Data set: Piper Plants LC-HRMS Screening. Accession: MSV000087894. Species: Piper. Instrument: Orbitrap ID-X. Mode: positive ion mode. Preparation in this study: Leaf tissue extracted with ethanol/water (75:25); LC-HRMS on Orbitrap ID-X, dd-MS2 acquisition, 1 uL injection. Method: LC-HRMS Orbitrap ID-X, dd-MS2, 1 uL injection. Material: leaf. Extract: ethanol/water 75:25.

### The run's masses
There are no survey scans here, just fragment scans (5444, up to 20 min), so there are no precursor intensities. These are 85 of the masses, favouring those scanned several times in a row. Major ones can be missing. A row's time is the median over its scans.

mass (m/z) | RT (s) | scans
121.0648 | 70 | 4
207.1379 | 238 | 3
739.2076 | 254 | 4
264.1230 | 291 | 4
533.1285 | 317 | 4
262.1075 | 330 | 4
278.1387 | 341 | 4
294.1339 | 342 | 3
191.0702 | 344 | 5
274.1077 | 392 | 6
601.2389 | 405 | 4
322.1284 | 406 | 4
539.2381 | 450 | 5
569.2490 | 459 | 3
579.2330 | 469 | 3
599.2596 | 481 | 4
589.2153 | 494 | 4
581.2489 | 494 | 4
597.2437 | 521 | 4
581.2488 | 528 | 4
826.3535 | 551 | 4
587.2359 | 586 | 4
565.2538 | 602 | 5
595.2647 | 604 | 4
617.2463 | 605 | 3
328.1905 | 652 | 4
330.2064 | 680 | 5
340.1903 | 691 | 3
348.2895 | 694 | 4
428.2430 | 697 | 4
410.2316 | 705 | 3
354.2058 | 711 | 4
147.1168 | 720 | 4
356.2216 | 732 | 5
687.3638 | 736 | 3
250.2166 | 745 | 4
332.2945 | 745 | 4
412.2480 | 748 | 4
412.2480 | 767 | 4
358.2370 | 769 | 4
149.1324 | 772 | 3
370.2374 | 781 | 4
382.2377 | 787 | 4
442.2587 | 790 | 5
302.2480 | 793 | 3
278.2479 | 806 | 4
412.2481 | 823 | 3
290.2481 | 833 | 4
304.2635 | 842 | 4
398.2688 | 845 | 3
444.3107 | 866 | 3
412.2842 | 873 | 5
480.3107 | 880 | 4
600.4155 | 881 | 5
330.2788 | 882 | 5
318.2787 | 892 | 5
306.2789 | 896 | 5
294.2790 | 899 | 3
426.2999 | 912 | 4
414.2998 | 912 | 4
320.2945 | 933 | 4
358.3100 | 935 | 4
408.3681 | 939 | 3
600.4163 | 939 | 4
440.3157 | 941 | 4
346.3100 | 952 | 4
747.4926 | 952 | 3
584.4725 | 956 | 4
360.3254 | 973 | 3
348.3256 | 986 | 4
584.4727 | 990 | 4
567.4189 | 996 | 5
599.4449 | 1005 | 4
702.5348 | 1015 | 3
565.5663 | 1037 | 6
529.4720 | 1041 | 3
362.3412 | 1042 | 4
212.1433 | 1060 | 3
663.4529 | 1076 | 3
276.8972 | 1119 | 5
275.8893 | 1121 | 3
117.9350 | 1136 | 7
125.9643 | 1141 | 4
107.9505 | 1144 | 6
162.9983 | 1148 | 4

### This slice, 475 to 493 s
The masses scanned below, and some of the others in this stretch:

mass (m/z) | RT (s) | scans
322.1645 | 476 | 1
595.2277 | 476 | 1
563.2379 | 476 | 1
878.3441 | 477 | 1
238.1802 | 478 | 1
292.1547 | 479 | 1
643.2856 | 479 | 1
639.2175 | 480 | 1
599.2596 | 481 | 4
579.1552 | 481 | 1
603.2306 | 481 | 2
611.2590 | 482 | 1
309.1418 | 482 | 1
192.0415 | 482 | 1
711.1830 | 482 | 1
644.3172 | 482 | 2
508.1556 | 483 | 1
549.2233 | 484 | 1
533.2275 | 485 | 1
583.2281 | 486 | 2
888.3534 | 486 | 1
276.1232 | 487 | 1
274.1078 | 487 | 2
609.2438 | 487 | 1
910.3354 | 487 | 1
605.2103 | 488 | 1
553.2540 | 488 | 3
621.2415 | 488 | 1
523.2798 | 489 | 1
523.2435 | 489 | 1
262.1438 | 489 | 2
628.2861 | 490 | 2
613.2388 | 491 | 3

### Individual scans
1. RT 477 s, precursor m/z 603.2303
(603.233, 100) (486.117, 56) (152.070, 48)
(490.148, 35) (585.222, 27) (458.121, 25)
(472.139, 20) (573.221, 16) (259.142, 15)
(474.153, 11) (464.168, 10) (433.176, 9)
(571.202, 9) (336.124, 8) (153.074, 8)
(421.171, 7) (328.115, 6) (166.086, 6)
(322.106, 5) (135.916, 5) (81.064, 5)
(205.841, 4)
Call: Best ion formula, uncertain: C31H36N2NaO9+. This scan alone may not settle the call. Confidence 0.70.
Structure candidates for C31H36N2O9 [M+Na]+, most likely first:
- COc1cc2c(cc1C1C(C(=O)N3CCCC3)C(c3cc4c(c(OC)c3OC)OCO4)C1C(=O)N1CCCC1)OCO2 18%
- COc1cc2c(cc1C1C(C(=O)N3CCCC3)C(c3cc4c(cc3OC)OCO4)C1C(=O)N1CCC(OC)C1)OCO2 3%
- not listed 79%
Peaks:
- 603.233 = C31H36N2NaO9+ (precursor)
- 585.222 = C31H34N2NaO8+ loss of H2O
- 573.221 = C30H34N2NaO8+ loss of CH2O
- 571.202 = C30H32N2NaO8+ loss of CH4O
- 490.148 = C27H24NO8+
- 474.153 = C27H24NO7+
- 458.121 = C24H21NNaO7+
- 421.171 = C22H26N2NaO5+
- 328.115 = C16H19NNaO5+
- 322.106 = C19H16NO4+
- 259.142 = C13H20N2NaO2+
- 166.086 = C9H12NO2+
- 152.070 = C8H10NO2+

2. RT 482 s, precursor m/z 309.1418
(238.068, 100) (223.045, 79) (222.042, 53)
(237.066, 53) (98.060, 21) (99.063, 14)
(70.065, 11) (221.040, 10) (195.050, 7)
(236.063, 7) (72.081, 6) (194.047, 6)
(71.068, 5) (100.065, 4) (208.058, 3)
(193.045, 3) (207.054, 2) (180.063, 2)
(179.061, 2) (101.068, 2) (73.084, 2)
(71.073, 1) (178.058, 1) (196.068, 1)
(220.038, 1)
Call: By mass alone: 98.060 C5H8NO+, 72.081 C4H10N+, 70.065 C4H8N+.

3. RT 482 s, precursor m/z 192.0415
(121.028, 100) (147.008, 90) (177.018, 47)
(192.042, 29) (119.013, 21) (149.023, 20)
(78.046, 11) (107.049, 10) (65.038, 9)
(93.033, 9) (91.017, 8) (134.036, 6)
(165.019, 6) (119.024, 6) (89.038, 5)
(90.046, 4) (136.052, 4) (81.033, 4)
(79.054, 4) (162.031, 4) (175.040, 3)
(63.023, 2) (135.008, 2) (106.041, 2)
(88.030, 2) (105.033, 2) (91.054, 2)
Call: Probably not a sample metabolite as such: calcium adduct ion, CaC4H12N2O4+. Confidence 0.66.

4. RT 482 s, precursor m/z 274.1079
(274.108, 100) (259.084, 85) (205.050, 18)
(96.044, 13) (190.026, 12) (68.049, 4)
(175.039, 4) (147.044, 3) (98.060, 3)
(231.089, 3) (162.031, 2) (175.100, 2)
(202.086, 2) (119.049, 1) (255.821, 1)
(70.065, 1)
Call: Likely formula C15H15NO4 ([M+H]+, ion C15H16NO4+). Confidence 0.82. Likely class: Benzodioxoles. This scan alone may not settle the call.
Structure candidates for C15H15NO4 [M+H]+, most likely first:
- COc1cc2c(cc1C=CC(=O)N1C=CCC1)OCO2 (in silico) 16%
- not listed 84%
Peaks:
- 274.108 = C15H16NO4+ (precursor)
- 259.084 = C14H13NO4+•
- 205.050 = C11H9O4+ loss of C4H7N
- 190.026 = C10H6O4+•
- 175.039 = C10H7O3+ loss of C5H9NO
- 96.044 = C5H6NO+
- 68.049 = C4H6N+

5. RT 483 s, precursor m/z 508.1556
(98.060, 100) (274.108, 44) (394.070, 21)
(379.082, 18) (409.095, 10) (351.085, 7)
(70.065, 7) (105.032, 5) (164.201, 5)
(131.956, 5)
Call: By mass alone: 98.060 C5H8NO+, 70.065 C4H8N+.

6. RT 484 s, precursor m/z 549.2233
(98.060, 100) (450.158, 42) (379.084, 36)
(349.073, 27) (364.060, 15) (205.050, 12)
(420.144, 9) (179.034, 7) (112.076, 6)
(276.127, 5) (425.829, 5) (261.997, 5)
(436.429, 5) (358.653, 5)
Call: By mass alone: 112.076 C6H10NO+, 98.060 C5H8NO+.

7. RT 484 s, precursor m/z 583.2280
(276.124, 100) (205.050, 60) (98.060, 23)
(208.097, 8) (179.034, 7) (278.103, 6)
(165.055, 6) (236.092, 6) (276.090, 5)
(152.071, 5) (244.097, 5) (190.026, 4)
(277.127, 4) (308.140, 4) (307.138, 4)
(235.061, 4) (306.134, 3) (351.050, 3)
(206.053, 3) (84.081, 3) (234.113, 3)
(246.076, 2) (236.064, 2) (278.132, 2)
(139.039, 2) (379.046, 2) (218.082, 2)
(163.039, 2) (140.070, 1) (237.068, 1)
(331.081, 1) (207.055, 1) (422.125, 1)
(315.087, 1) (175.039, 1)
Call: Best ion formula, uncertain: C30H35N2O10+.

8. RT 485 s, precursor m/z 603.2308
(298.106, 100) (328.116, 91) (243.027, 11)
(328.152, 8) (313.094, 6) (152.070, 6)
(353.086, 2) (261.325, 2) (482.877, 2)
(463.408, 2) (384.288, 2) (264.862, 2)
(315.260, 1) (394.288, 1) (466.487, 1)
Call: Likely formula C31H36N2O9 ([M+Na]+, ion C31H36N2NaO9+). Confidence 0.71.
Structure candidates for C31H36N2O9 [M+Na]+, most likely first:
- COc1cc2c(cc1C1C(C(=O)N3CCCC3)C(c3cc4c(c(OC)c3OC)OCO4)C1C(=O)N1CCCC1)OCO2 14%
- COc1cc2c(cc1C1C(C(=O)N3CCCC3)C(c3cc4c(cc3OC)OCO4)C1C(=O)N1CCC(OC)C1)OCO2 5%
- not listed 81%
Peaks:
- 328.152 = C17H23NNaO4+
- 328.116 = C16H19NNaO5+
- 313.094 = C18H14N2NaO2+
- 298.106 = C17H16NO4+
- 243.027 = C11H8NaO5+
- 152.070 = C8H10NO2+

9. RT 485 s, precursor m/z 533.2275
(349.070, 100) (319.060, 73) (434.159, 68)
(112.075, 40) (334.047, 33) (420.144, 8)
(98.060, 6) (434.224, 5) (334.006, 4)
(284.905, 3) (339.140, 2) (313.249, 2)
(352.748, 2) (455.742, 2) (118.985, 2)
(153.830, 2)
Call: Best ion formula, uncertain: C30H33N2O7+. Confidence 0.60.
Peaks:
- 434.159 = C25H24NO6+ loss of C5H9NO
- 420.144 = C24H22NO6+
- 349.070 = C20H13O6+
- 334.047 = C19H10O6+•
- 319.060 = C19H11O5+
- 112.075 = C6H10NO+
- 98.060 = C5H8NO+

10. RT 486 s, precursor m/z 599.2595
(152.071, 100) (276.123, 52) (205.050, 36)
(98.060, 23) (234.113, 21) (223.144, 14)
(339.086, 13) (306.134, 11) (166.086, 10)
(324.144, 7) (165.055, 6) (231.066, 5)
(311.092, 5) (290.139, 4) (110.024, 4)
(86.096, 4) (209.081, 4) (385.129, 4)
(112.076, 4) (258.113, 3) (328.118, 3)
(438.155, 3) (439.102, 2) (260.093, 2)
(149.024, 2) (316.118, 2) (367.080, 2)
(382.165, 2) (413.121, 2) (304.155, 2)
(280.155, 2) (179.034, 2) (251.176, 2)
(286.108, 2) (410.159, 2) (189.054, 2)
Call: Best ion formula, uncertain: C31H39N2O10+. This ion alone may not settle the call. Confidence 0.68.
Peaks:
- 339.086 = C19H15O6+
- 324.144 = C16H22NO6+
- 311.092 = C18H15O5+
- 306.134 = C16H20NO5+
- 276.123 = C15H18NO4+
- 234.113 = C13H16NO3+
- 223.144 = C12H19N2O2+
- 205.050 = C11H9O4+
- 166.086 = C9H12NO2+
- 165.055 = C9H9O3+
- 152.071 = C8H10NO2+
- 110.024 = C5H4NO2+
- 98.060 = C5H8NO+

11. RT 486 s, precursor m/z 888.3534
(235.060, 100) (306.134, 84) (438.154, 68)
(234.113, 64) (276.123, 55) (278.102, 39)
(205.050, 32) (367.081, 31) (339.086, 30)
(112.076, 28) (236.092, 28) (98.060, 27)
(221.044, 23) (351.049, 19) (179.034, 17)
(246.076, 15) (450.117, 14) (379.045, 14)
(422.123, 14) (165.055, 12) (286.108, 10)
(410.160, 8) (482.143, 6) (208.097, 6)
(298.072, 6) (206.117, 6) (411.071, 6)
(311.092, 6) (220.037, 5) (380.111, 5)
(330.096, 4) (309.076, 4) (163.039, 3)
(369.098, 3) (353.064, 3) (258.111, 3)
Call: By mass alone: 112.076 C6H10NO+, 98.060 C5H8NO+.

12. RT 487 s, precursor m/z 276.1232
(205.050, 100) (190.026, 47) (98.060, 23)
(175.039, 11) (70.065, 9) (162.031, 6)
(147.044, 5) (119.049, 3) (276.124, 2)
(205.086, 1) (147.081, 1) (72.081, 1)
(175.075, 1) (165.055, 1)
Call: Composition C15H18NO4+; not identified further. Confidence 1.00.
Peaks:
- 276.124 = C15H18NO4+ (precursor)
- 205.050 = C11H9O4+ loss of C4H9N
- 190.026 = C10H6O4+•
- 175.039 = C10H7O3+
- 147.044 = C9H7O2+
- 98.060 = C5H8NO+
- 70.065 = C4H8N+

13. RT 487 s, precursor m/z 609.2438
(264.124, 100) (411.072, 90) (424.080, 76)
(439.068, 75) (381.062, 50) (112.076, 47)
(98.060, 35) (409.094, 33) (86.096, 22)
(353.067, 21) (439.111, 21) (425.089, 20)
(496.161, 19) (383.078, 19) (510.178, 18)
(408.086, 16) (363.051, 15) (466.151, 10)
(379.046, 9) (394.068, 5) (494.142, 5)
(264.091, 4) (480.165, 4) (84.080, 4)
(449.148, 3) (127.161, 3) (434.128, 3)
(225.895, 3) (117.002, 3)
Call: By mass alone: 112.076 C6H10NO+, 98.060 C5H8NO+, 86.096 C5H12N+. Commonly read as 86.096 (leucine or isoleucine immonium), though other structures fit.

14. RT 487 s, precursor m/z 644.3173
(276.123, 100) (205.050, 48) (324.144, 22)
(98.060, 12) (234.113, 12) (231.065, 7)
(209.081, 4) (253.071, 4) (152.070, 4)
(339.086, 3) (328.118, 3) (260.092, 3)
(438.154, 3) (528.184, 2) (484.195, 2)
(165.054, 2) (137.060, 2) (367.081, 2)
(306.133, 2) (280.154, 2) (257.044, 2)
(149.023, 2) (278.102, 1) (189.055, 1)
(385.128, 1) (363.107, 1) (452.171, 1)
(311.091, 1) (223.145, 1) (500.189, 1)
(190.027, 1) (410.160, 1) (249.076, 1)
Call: By mass alone: 98.060 C5H8NO+. Tentative formulas, best first: C33H46N3O10+ 0.15.

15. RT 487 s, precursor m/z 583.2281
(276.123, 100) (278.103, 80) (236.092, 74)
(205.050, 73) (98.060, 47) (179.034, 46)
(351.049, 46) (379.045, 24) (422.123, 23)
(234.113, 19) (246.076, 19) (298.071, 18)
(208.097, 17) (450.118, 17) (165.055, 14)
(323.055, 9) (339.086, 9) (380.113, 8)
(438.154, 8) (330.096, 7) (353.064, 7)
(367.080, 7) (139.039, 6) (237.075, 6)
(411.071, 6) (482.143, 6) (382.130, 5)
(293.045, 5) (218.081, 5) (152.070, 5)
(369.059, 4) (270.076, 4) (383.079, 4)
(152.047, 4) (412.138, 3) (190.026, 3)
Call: Likely formula C30H34N2O10 ([M+H]+, ion C30H35N2O10+). Confidence 0.85. Likely class: Benzodioxoles.
Peaks:
- 482.143 = C25H24NO9+
- 450.118 = C24H20NO8+
- 438.154 = C24H24NO7+
- 422.123 = C23H20NO7+
- 411.071 = C21H15O9+
- 380.113 = C21H18NO6+
- 379.045 = C20H11O8+
- 369.059 = C19H13O8+
- 367.080 = C20H15O7+
- 353.064 = C19H13O7+
- 351.049 = C19H11O7+
- 339.086 = C19H15O6+
- 330.096 = C17H16NO6+
- 323.055 = C18H11O6+
- 298.071 = C16H12NO5+
- 293.045 = C17H9O5+
- 278.103 = C14H16NO5+
- 276.123 = C15H18NO4+
- 246.076 = C13H12NO4+
- 237.075 = C12H13O5+
- 236.092 = C12H14NO4+
- 234.113 = C13H16NO3+
- 218.081 = C12H12NO3+
- 208.097 = C11H14NO3+
- 205.050 = C11H9O4+
- 179.034 = C9H7O4+
- 165.055 = C9H9O3+
- 152.070 = C8H10NO2+
- 139.039 = C7H7O3+
- 98.060 = C5H8NO+

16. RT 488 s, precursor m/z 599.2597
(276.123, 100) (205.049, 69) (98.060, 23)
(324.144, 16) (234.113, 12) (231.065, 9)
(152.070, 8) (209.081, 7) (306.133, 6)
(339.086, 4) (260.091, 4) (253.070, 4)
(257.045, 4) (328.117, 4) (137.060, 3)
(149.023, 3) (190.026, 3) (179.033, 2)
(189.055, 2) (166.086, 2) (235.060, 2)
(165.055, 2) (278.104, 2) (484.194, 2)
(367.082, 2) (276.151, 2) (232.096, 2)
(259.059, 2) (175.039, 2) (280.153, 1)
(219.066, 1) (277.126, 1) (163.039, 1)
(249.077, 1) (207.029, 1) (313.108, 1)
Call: Composition C31H39N2O10+; not identified further. This ion alone may not settle the call. Confidence 0.92.
Peaks:
- 339.086 = C19H15O6+
- 324.144 = C16H22NO6+
- 306.133 = C16H20NO5+
- 276.123 = C15H18NO4+
- 260.091 = C14H14NO4+
- 234.113 = C13H16NO3+
- 231.065 = C13H11O4+
- 209.081 = C11H13O4+
- 205.049 = C11H9O4+
- 152.070 = C8H10NO2+
- 98.060 = C5H8NO+

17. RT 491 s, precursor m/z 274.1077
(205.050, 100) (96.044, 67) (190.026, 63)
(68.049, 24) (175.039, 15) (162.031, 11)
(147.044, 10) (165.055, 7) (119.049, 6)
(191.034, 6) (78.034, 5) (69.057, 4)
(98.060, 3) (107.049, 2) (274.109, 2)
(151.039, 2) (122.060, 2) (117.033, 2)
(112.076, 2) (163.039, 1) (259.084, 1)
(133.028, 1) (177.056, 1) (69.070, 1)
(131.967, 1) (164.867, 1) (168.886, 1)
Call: Likely formula C15H15NO4 ([M+H]+, ion C15H16NO4+). Confidence 0.95. Likely class: Benzodioxoles.
Structure candidates for C15H15NO4 [M+H]+, most likely first:
- COc1cc2c(cc1C=CC(=O)N1C=CCC1)OCO2 (in silico) 20%
- not listed 80%
Peaks:
- 274.109 = C15H16NO4+ (precursor)
- 205.050 = C11H9O4+ loss of C4H7N
- 191.034 = C10H7O4+ loss of C5H9N
- 190.026 = C10H6O4+•
- 175.039 = C10H7O3+ loss of C5H9NO
- 165.055 = C9H9O3+
- 162.031 = C9H6O3+•
- 147.044 = C9H7O2+
- 119.049 = C8H7O+
- 96.044 = C5H6NO+
- 78.034 = C5H4N+
- 68.049 = C4H6N+

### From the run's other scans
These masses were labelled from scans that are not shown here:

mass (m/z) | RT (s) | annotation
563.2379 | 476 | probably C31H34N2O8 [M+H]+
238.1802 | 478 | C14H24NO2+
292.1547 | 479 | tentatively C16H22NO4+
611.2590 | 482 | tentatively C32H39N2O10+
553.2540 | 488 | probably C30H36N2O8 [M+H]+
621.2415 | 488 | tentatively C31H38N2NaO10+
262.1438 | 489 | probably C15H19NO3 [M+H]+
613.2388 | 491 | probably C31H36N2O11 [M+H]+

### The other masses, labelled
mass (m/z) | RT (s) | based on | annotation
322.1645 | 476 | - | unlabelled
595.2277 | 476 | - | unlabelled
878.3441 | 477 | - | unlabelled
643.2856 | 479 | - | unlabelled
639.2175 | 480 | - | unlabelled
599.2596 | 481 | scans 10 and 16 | tentatively C31H39N2O10+
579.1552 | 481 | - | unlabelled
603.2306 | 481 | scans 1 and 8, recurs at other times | probably C31H36N2O9 [M+Na]+ (perhaps background, or a peak's tail)
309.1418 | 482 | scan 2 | unlabelled
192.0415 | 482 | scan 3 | probably a calcium adduct ion
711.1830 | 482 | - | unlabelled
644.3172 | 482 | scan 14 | unlabelled
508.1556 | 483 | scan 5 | unlabelled
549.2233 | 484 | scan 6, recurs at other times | unlabelled (perhaps background, or a peak's tail)
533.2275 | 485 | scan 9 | tentatively C30H33N2O7+
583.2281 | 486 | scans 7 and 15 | probably C30H34N2O10 [M+H]+
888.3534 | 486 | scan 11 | unlabelled
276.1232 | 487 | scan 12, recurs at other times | C15H18NO4+ (perhaps background, or a peak's tail)
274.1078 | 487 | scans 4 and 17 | probably C15H15NO4 [M+H]+
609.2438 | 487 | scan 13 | unlabelled
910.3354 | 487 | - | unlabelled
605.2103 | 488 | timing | probably [M+Na]+ of the molecule that gives 583.2281 (C30H34N2O10)
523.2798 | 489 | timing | probably [2M+H]+ of the molecule that gives 262.1438 (C15H19NO3)
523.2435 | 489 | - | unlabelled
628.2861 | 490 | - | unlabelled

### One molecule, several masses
- At 486 s, 2 masses probably come from one molecule, C30H34N2O10: 583.2281 [M+H]+ and 605.2103 [M+Na]+.
- At 489 s, 2 masses probably come from one molecule, C15H19NO3: 262.1438 [M+H]+ and 523.2798 [2M+H]+.